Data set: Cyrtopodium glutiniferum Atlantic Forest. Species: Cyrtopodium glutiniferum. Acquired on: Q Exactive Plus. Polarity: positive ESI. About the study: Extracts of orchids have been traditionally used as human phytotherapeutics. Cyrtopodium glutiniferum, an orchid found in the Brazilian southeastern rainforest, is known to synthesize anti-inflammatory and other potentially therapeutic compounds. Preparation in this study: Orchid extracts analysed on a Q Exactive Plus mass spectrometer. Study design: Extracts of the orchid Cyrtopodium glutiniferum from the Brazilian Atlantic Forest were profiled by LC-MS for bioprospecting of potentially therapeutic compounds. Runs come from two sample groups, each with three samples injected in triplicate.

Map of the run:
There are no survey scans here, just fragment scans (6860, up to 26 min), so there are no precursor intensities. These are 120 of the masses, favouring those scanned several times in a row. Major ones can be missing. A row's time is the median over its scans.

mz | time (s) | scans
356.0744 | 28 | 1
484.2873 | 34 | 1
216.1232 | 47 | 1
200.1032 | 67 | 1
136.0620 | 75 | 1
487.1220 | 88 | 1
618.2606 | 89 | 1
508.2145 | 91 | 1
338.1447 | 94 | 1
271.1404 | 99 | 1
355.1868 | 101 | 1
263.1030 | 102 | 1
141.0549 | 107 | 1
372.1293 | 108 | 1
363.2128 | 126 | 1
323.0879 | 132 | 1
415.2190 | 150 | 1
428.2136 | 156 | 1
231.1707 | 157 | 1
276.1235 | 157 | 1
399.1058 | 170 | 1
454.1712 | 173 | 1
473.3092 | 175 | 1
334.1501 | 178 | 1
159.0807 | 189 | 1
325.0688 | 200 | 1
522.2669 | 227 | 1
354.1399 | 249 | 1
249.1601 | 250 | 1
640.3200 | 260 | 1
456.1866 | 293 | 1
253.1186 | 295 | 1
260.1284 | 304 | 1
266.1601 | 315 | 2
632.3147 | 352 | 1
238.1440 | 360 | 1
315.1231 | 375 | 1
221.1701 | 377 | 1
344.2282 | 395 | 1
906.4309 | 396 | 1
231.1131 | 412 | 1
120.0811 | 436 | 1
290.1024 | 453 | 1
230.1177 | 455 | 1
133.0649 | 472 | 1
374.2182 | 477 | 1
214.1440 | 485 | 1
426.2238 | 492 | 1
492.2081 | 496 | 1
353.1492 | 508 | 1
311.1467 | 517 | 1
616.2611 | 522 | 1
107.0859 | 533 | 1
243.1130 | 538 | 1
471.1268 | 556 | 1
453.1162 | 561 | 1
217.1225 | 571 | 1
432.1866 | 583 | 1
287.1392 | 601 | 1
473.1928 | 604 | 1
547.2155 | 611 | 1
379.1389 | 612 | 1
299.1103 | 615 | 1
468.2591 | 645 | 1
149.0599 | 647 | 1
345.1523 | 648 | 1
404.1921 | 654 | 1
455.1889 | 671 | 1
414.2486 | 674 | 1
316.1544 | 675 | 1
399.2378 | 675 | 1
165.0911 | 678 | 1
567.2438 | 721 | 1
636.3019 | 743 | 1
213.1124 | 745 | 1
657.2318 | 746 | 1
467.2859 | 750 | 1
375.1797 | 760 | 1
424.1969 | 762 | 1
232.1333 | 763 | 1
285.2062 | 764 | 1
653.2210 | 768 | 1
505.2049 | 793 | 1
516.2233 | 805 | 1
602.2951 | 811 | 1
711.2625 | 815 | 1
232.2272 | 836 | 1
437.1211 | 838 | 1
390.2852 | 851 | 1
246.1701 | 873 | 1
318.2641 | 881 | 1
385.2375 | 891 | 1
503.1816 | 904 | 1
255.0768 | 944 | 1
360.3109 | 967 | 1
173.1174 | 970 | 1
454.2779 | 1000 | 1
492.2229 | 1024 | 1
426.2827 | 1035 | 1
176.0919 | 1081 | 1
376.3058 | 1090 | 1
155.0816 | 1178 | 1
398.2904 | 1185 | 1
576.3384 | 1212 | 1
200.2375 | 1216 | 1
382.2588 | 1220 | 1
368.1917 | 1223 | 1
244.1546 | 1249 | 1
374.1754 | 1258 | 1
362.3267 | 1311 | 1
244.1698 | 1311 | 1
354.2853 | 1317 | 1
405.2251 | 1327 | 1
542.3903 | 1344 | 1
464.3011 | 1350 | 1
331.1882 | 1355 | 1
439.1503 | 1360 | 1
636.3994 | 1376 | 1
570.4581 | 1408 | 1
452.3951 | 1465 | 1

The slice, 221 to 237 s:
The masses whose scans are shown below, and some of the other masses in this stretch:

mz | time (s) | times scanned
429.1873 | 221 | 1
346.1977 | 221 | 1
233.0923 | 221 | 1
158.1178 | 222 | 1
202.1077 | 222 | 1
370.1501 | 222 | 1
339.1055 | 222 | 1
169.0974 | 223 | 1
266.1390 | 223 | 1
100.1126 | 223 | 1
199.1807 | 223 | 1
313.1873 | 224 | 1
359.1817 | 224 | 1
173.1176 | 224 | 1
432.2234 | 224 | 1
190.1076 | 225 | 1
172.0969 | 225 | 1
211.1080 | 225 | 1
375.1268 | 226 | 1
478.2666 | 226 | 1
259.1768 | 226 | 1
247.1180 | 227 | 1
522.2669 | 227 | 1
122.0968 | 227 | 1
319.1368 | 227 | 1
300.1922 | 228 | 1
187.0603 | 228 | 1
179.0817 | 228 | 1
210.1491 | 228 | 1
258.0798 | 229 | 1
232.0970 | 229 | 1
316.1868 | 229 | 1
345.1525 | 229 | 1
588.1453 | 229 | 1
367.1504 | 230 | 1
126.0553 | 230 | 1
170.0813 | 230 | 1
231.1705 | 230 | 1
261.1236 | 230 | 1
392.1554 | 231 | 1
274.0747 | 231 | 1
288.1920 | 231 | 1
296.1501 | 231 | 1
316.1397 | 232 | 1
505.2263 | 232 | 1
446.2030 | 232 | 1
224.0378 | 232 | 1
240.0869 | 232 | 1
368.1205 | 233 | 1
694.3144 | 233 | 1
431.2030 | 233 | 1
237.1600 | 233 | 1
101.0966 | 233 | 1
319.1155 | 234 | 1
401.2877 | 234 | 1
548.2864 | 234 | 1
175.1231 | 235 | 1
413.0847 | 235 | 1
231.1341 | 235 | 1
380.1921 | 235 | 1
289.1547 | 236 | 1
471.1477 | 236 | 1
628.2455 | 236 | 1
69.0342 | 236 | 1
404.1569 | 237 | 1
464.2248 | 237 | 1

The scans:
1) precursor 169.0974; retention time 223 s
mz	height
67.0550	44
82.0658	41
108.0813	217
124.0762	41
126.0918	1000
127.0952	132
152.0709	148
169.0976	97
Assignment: Composition C8H13N2O2+; not identified further. Estimated probability 1.00.
Annotated peaks: 169.0976 = C8H13N2O2+ precursor | 152.0709 = C8H10NO2+ | 126.0918 = C7H12NO+ | 124.0762 = C7H10NO+ | 108.0813 = C7H10N+ | 82.0658 = C5H8N+ | 67.0550 = C5H7+

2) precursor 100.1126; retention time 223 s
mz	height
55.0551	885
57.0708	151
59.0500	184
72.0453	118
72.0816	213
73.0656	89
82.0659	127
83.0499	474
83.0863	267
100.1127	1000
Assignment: Tentatively Cyclohexylamine, NC1CCCCC1 (C6H13N, [M+H]+). Estimated probability 0.51. Class: Organonitrogen compounds.
Candidates for C6H13N [M+H]+, with the chance of each: Cyclohexylamine, NC1CCCCC1: 51% | not listed: 49%
Annotated peaks: 100.1127 = C6H14N+ precursor | 83.0863 = C6H11+ | 72.0816 = C4H10N+ | 57.0708 = C4H9+ | 55.0551 = C4H7+

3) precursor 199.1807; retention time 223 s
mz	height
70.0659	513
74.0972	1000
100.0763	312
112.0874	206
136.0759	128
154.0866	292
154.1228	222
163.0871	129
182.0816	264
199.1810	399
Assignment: Best ion formula, uncertain: C11H23N2O+. Estimated probability 0.69.
Candidates for C11H22N2O [M+H]+, with the chance of each: 3-cyclohexyl-1,1-diethylurea, CCN(CC)C(=O)NC1CCCCC1: 10% | 3-amino-N,N,2-triethylpent-2-enamide, CCC(N)=C(CC)C(=O)N(CC)CC: 4% | not listed: 86%
Annotated peaks: 199.1810 = C11H23N2O+ precursor | 154.1228 = C9H16NO+ | 100.0763 = C5H10NO+ | 74.0972 = C4H12N+ | 70.0659 = C4H8N+

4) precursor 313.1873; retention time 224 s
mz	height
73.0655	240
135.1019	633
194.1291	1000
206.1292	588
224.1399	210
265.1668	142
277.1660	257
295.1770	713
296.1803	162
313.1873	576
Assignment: Best ion formula, uncertain: C14H25N4O4+. Estimated probability 0.65.
Annotated peaks: 313.1873 = C14H25N4O4+ precursor | 295.1770 = C14H23N4O3+ | 265.1668 = C13H21N4O2+ | 224.1399 = C11H18N3O2+ | 206.1292 = C11H16N3O+ | 194.1291 = C10H16N3O+ | 135.1019 = C6H15O3+ | 73.0655 = C4H9O+

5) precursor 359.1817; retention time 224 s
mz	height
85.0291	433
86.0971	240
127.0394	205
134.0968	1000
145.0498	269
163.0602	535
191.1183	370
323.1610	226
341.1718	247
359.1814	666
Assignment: Ion C16H27N2O7+, likely [M+H]+ of C16H26N2O7; structure open. Estimated probability 0.87.
Annotated peaks: 359.1814 = C16H27N2O7+ precursor | 341.1718 = C16H25N2O6+ | 323.1610 = C16H23N2O5+ | 191.1183 = C11H15N2O+ | 163.0602 = C6H11O5+ | 145.0498 = C6H9O4+ | 134.0968 = C9H12N+ | 127.0394 = C6H7O3+ | 86.0971 = C5H12N+ | 85.0291 = C4H5O2+

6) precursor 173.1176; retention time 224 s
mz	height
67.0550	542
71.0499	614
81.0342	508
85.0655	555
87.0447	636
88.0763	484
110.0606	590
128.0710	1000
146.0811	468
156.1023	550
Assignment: Low-mass fragments fit 128.0710 C6H10NO2+, 87.0447 C4H7O2+, 85.0655 C5H9O+, 71.0499 C4H7O+, 67.0550 C5H7+.

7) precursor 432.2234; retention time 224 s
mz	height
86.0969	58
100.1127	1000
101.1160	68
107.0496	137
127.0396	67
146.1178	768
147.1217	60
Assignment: Tentative formulas, best first: C20H34NO9+, score 0.79. Assuming C20H34NO9+: assigned ions: 127.0396 C6H7O3+, 107.0496 C7H7O+.

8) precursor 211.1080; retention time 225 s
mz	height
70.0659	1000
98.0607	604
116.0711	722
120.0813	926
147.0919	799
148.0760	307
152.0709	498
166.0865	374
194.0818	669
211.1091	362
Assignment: Ion C10H15N2O3+, likely [M+H]+ of C10H14N2O3; structure open. Estimated probability 0.88. Class: Carboxylic acids and derivatives.
Annotated peaks: 211.1091 = C10H15N2O3+ precursor | 194.0818 = C10H12NO3+ | 166.0865 = C9H12NO2+ | 152.0709 = C8H10NO2+ | 148.0760 = C9H10NO+ | 147.0919 = C9H11N2+ | 120.0813 = C8H10N+ | 116.0711 = C5H10NO2+ | 98.0607 = C5H8NO+ | 70.0659 = C4H8N+

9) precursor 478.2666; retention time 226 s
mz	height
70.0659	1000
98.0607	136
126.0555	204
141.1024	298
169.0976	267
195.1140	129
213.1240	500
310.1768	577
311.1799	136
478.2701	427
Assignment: Ion C23H36N5O6+, likely [M+H]+ of C23H35N5O6; structure open. Estimated probability 0.99. Class: Polypeptides.
Candidates for C23H35N5O6 [M+H]+, with the chance of each: CC(N)C(=O)N1CCCC1C(=O)N1CCCC1C(=O)N1CCCC1C(=O)N1CCCC1C(=O)O: 52% | not listed: 48%
Annotated peaks: 478.2701 = C23H36N5O6+ precursor | 310.1768 = C15H24N3O4+ | 213.1240 = C10H17N2O3+ | 195.1140 = C10H15N2O2+ | 169.0976 = C8H13N2O2+ | 141.1024 = C7H13N2O+ | 126.0555 = C6H8NO2+ | 98.0607 = C5H8NO+ | 70.0659 = C4H8N+

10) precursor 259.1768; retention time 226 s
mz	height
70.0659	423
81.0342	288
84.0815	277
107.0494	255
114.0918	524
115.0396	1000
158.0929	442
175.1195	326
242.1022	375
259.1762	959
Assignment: Best ion formula, uncertain: C11H23N4O3+. The call may need more than this one scan. Estimated probability 0.56.
Annotated peaks: 259.1762 = C11H23N4O3+ precursor | 175.1195 = C6H15N4O2+ | 158.0929 = C6H12N3O2+ | 115.0396 = C5H7O3+ | 114.0918 = C6H12NO+ | 107.0494 = C7H7O+ | 84.0815 = C5H10N+ | 81.0342 = C5H5O+ | 70.0659 = C4H8N+

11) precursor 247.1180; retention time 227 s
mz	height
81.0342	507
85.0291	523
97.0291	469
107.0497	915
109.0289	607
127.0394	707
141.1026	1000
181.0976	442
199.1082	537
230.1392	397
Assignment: Low-mass fragments fit 141.1026 C7H13N2O+, 127.0394 C6H7O3+, 97.0291 C5H5O2+, 85.0291 C4H5O2+, 81.0342 C5H5O+.

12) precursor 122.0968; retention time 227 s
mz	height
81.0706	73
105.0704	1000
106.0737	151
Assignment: Composition C8H12N+; not identified further. Estimated probability 1.00. Class: Benzene and substituted derivatives.
Annotated peaks: 105.0704 = C8H9+ | 81.0706 = C6H9+

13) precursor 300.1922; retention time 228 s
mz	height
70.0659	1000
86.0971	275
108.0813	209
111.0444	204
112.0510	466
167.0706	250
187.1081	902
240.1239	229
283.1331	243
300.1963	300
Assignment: Ion C14H26N3O4+, likely [M+H]+ of C14H25N3O4; structure open. Estimated probability 0.95.
Annotated peaks: 300.1963 = C14H26N3O4+ precursor | 240.1239 = C12H18NO4+ | 187.1081 = C8H15N2O3+ | 167.0706 = C9H11O3+ | 112.0510 = C4H6N3O+ | 111.0444 = C6H7O2+ | 108.0813 = C7H10N+ | 86.0971 = C5H12N+ | 70.0659 = C4H8N+

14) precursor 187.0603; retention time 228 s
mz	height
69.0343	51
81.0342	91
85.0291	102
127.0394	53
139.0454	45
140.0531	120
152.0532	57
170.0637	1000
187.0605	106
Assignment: Best ion formula, uncertain: C8H11O5+. Some main peaks are unassigned, so the spectrum may be mixed.

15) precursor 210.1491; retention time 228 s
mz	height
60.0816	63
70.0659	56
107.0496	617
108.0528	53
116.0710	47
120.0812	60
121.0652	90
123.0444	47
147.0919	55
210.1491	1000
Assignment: Composition C12H20NO2+; not identified further. Estimated probability 1.00.
Candidates for C12H20NO2 [M]+, with the chance of each: 2-[(4-hydroxyphenyl)methoxy]ethyl-trimethylazanium, C[N+](C)(C)CCOCc1ccc(O)cc1: 7% | C[N+](C)(C)CC(O)Cc1ccc(O)cc1 (in silico): 5% | not listed: 88%
Annotated peaks: 210.1491 = C12H20NO2+ precursor | 123.0444 = C7H7O2+ | 121.0652 = C8H9O+ | 120.0812 = C8H10N+ | 116.0710 = C5H10NO2+ | 107.0496 = C7H7O+ | 70.0659 = C4H8N+ | 60.0816 = C3H10N+

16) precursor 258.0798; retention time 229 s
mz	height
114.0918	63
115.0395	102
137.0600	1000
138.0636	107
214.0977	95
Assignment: Composition C11H16NO4S+; not identified further. Estimated probability 1.00. Class: Carboxylic acids and derivatives.
Annotated peaks: 137.0600 = C8H9O2+ | 115.0395 = C5H7O3+ | 114.0918 = C6H12NO+

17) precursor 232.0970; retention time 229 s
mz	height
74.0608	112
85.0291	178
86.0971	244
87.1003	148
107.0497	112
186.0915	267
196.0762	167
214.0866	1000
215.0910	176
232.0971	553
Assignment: Ion C13H14NO3+, likely [M+H]+ of C13H13NO3; structure open. Estimated probability 0.70.
Annotated peaks: 232.0971 = C13H14NO3+ precursor | 214.0866 = C13H12NO2+ | 196.0762 = C13H10NO+ | 186.0915 = C12H12NO+ | 107.0497 = C7H7O+ | 85.0291 = C4H5O2+ | 74.0608 = C3H8NO+

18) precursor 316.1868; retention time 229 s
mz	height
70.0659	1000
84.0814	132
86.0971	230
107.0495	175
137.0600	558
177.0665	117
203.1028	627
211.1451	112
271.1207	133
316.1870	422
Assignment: Ion C14H26N3O5+, likely [M+H]+ of C14H25N3O5; structure open. Estimated probability 0.99.
Annotated peaks: 316.1870 = C14H26N3O5+ precursor | 211.1451 = C11H19N2O2+ | 203.1028 = C8H15N2O4+ | 137.0600 = C8H9O2+ | 107.0495 = C7H7O+ | 86.0971 = C5H12N+ | 84.0814 = C5H10N+ | 70.0659 = C4H8N+

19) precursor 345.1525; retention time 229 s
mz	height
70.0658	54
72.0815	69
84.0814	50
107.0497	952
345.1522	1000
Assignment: Low-mass fragments fit 107.0497 C7H7O+, 84.0814 C5H10N+, 72.0815 C4H10N+, 70.0658 C4H8N+.

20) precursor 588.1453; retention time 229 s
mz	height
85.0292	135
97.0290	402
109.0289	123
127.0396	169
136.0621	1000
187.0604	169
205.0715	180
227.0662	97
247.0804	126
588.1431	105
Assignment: [M+H]+ of C20H26N7O12P; a weak lead is CC1(OP(=O)(O)OCC2OC(n3cnc4c(N)ncnc43)C(O)C2O)C(CO)OC(n2ccc(=O)[nH]c2=O)C1O or something close to it. Estimated probability 0.51.
Annotated peaks: 588.1431 = C20H27N7O12P+ precursor | 136.0621 = C5H6N5+ | 127.0396 = C6H7O3+ | 109.0289 = C6H5O2+ | 97.0290 = C5H5O2+ | 85.0292 = C4H5O2+

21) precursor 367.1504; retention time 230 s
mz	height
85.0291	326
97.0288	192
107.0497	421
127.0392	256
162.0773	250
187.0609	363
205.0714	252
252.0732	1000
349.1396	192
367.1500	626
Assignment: Ion C17H23N2O7+, likely [M+H]+ of C17H22N2O7; structure open. Estimated probability 0.78.
Annotated peaks: 367.1500 = C17H23N2O7+ precursor | 205.0714 = C8H13O6+ | 187.0609 = C8H11O5+ | 162.0773 = C6H12NO4+ | 127.0392 = C6H7O3+ | 107.0497 = C7H7O+ | 97.0288 = C5H5O2+ | 85.0291 = C4H5O2+

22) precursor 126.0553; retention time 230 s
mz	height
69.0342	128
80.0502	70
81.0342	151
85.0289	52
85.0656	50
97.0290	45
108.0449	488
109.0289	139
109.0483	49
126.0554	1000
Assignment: Composition C6H8NO2+; not identified further. Estimated probability 1.00.
Annotated peaks: 126.0554 = C6H8NO2+ precursor | 109.0289 = C6H5O2+ | 108.0449 = C6H6NO+ | 97.0290 = C5H5O2+ | 85.0289 = C4H5O2+ | 81.0342 = C5H5O+ | 80.0502 = C5H6N+ | 69.0342 = C4H5O+

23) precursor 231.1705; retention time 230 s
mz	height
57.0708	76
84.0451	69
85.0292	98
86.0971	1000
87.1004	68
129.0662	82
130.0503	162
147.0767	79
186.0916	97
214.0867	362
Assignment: Ion C11H23N2O3+, likely [M+H]+ of C11H22N2O3; structure open. Estimated probability 0.99. Class: Carboxylic acids and derivatives.
Candidates for C11H22N2O3 [M+H]+, with the chance of each: Leucylvaline, CC(C)CC(N)C(=O)NC(C(=O)O)C(C)C: 15% | H-Ile-Val-OH, CCC(C)C(N)C(=O)NC(C(=O)O)C(C)C: 3% | not listed: 82%
Annotated peaks: 147.0767 = C5H11N2O3+ | 130.0503 = C5H8NO3+ | 129.0662 = C5H9N2O2+ | 86.0971 = C5H12N+ | 85.0292 = C4H5O2+ | 84.0451 = C4H6NO+ | 57.0708 = C4H9+

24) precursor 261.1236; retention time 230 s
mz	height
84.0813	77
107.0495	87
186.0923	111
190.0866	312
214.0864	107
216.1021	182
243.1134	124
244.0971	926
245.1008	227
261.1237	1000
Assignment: Composition C14H17N2O3+; not identified further. Estimated probability 0.98.
Annotated peaks: 261.1237 = C14H17N2O3+ precursor | 244.0971 = C14H14NO3+ | 243.1134 = C14H15N2O2+ | 216.1021 = C13H14NO2+ | 214.0864 = C13H12NO2+ | 190.0866 = C11H12NO2+ | 186.0923 = C12H12NO+ | 107.0495 = C7H7O+ | 84.0813 = C5H10N+

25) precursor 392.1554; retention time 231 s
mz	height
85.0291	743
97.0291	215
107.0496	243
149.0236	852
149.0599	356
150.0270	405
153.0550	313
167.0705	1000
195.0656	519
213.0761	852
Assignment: Ion C16H26NO10+, likely [M+NH4]+ of C16H22O10; structure open. Estimated probability 0.97.
Annotated peaks: 213.0761 = C10H13O5+ | 195.0656 = C10H11O4+ | 167.0705 = C9H11O3+ | 153.0550 = C8H9O3+ | 149.0599 = C9H9O2+ | 149.0236 = C8H5O3+ | 107.0496 = C7H7O+ | 97.0291 = C5H5O2+ | 85.0291 = C4H5O2+

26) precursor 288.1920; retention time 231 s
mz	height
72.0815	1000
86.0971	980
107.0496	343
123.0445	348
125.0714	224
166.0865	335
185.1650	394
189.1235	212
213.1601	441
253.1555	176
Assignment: Ion C13H26N3O4+, likely [M+H]+ of C13H25N3O4; structure open. Estimated probability 0.95.
Candidates for C13H25N3O4 [M+H]+, with the chance of each: Val-Ile-Gly, CCC(C)C(NC(=O)C(N)C(C)C)C(=O)NCC(=O)O: 17% | Val-Leu-Gly, CC(C)CC(NC(=O)C(N)C(C)C)C(=O)NCC(=O)O: 11% | not listed: 72%
Annotated peaks: 253.1555 = C13H21N2O3+ | 213.1601 = C11H21N2O2+ | 189.1235 = C8H17N2O3+ | 185.1650 = C10H21N2O+ | 125.0714 = C6H9N2O+ | 123.0445 = C7H7O2+ | 107.0496 = C7H7O+ | 86.0971 = C5H12N+ | 72.0815 = C4H10N+

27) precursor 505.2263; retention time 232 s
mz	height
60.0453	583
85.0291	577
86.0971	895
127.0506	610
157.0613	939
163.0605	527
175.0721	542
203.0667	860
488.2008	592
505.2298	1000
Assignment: Ion C19H33N6O10+, likely [M+H]+ of C19H32N6O10; structure open. Estimated probability 0.99.
Annotated peaks: 505.2298 = C19H33N6O10+ precursor | 488.2008 = C19H30N5O10+ | 203.0667 = C7H11N2O5+ | 175.0721 = C6H11N2O4+ | 163.0605 = C6H11O5+ | 157.0613 = C6H9N2O3+ | 127.0506 = C5H7N2O2+ | 86.0971 = C5H12N+ | 85.0291 = C4H5O2+ | 60.0453 = C2H6NO+

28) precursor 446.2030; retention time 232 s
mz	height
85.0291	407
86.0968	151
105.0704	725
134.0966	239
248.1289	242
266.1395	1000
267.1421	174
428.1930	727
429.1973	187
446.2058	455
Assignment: Composition C20H32NO10+; not identified further. Estimated probability 0.99. Class: Organooxygen compounds.
Annotated peaks: 446.2058 = C20H32NO10+ precursor | 428.1930 = C20H30NO9+ | 266.1395 = C14H20NO4+ | 248.1289 = C14H18NO3+ | 134.0966 = C9H12N+ | 105.0704 = C8H9+ | 86.0968 = C5H12N+ | 85.0291 = C4H5O2+

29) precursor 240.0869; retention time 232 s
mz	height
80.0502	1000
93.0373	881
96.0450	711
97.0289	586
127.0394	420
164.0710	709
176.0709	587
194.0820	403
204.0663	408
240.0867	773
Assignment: Composition C11H14NO5+; not identified further. Estimated probability 1.00.
Candidates for C11H15NO6 [M+H-H2O]+, with the chance of each: O=Cc1cccn1C1OC(CO)C(O)C(O)C1O (in silico): 10% | OCC1OC(O)C(N=Cc2ccco2)C(O)C1O: 6% | not listed: 84%
Annotated peaks: 240.0867 = C11H14NO5+ precursor | 204.0663 = C11H10NO3+ | 194.0820 = C10H12NO3+ | 176.0709 = C10H10NO2+ | 164.0710 = C9H10NO2+ | 127.0394 = C6H7O3+ | 97.0289 = C5H5O2+ | 96.0450 = C5H6NO+ | 80.0502 = C5H6N+

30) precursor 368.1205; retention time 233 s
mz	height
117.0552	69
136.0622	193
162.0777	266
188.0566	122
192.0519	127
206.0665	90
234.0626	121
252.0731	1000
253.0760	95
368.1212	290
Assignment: Ion C14H18N5O7+, likely [M+H]+ of C14H17N5O7; structure open. Estimated probability 0.98.
Candidates for C14H17N5O7 [M+H]+, with the chance of each: O=C(O)CC(Nc1ncnc2c1ncn2C1CC(O)C(CO)O1)C(=O)O (in silico): 21% | not listed: 79%
Annotated peaks: 368.1212 = C14H18N5O7+ precursor | 252.0731 = C9H10N5O4+ | 206.0665 = C7H12NO6+ | 136.0622 = C5H6N5+ | 117.0552 = C5H9O3+

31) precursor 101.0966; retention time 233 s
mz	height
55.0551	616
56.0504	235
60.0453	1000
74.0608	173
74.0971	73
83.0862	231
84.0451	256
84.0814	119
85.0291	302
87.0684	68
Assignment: Mass differences fit H2O to 83.0862, C2H6O to 55.0551. Low-mass fragments fit 83.0862 C6H11+.

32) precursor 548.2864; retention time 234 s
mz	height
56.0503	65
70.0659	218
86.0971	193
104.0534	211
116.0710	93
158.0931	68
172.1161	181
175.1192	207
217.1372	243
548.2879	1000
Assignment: Ion C22H42N7O7S+, likely [M+H]+ of C22H41N7O7S; structure open. Estimated probability 0.99.
Annotated peaks: 548.2879 = C22H42N7O7S+ precursor | 217.1372 = C10H21N2OS+ | 175.1192 = C6H15N4O2+ | 172.1161 = C9H18NS+ | 158.0931 = C6H12N3O2+ | 116.0710 = C5H10NO2+ | 104.0534 = C4H10NS+ | 86.0971 = C5H12N+ | 70.0659 = C4H8N+ | 56.0503 = C3H6N+

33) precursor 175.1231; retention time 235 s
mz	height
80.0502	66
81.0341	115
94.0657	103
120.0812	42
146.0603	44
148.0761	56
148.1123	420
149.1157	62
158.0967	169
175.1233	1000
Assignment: Composition C11H15N2+; not identified further. Possibly formed in the source. Estimated probability 0.95.
Annotated peaks: 175.1233 = C11H15N2+ precursor | 158.0967 = C11H12N+ | 148.1123 = C10H14N+ | 120.0812 = C8H10N+ | 94.0657 = C6H8N+ | 80.0502 = C5H6N+

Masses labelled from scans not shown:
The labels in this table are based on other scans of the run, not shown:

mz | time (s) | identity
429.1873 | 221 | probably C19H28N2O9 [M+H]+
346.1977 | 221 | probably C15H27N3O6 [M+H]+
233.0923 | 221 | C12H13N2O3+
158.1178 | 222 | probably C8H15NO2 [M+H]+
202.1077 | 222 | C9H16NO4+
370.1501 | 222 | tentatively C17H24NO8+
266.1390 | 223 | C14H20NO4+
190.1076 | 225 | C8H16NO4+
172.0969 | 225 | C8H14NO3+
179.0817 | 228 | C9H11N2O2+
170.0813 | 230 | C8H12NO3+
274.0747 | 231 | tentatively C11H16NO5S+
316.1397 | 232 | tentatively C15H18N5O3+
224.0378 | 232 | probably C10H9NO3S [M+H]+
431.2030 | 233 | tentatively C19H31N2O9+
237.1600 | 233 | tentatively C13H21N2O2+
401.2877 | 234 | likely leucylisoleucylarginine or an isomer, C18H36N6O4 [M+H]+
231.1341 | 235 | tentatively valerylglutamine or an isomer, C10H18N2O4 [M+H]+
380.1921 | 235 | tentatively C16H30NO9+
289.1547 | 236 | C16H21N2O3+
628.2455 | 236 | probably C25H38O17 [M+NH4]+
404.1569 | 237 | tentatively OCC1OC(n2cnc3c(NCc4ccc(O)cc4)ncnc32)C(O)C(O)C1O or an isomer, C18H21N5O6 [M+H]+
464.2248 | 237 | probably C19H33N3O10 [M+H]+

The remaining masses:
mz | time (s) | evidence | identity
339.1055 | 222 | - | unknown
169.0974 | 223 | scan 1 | C8H13N2O2+
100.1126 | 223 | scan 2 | tentatively Cyclohexylamine, C6H13N [M+H]+, usually a lab contaminant
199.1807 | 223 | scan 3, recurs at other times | tentatively C11H23N2O+ (perhaps background, or a peak's tail)
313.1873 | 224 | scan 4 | tentatively C14H25N4O4+
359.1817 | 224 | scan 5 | probably C16H26N2O7 [M+H]+
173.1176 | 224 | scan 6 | unknown
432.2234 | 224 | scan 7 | unknown
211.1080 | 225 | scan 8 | probably C10H14N2O3 [M+H]+
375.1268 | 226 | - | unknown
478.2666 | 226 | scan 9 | probably C23H35N5O6 [M+H]+
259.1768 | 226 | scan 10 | tentatively C11H23N4O3+
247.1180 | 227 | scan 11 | unknown
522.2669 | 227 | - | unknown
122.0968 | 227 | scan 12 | C8H12N+
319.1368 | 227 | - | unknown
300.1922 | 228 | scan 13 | probably C14H25N3O4 [M+H]+
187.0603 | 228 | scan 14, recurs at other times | tentatively C8H11O5+ (the spectrum may be mixed) (perhaps background, or a peak's tail)
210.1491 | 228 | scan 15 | C12H20NO2+
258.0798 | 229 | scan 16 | C11H16NO4S+
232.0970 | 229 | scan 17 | probably C13H13NO3 [M+H]+
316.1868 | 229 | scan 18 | probably C14H25N3O5 [M+H]+
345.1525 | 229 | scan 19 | unknown
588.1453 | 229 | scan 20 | tentatively CC1(OP(=O)(O)OCC2OC(n3cnc4c(N)ncnc43)C(O)C2O)C(CO)OC(n2ccc(=O)[nH]c2=O)C1O or an isomer, C20H26N7O12P [M+H]+
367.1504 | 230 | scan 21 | probably C17H22N2O7 [M+H]+
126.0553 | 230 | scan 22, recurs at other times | C6H8NO2+ (perhaps background, or a peak's tail)
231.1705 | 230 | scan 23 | probably C11H22N2O3 [M+H]+
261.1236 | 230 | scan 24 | C14H17N2O3+
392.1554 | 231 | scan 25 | probably C16H22O10 [M+NH4]+
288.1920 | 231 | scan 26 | probably C13H25N3O4 [M+H]+
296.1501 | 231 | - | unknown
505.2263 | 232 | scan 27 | probably C19H32N6O10 [M+H]+
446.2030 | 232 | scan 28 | C20H32NO10+
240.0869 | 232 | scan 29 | C11H14NO5+
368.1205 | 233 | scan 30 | probably C14H17N5O7 [M+H]+
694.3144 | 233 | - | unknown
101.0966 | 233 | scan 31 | unknown
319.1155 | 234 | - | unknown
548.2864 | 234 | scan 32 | probably C22H41N7O7S [M+H]+
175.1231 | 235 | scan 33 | C11H15N2+
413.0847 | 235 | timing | probably [M+K]+ of the molecule that gives 392.1554 (C16H22O10)
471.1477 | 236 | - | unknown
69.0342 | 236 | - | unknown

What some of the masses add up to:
- At 231 s, 2 masses probably come from one molecule, C16H22O10: 392.1554 [M+NH4]+ and 413.0847 [M+K]+.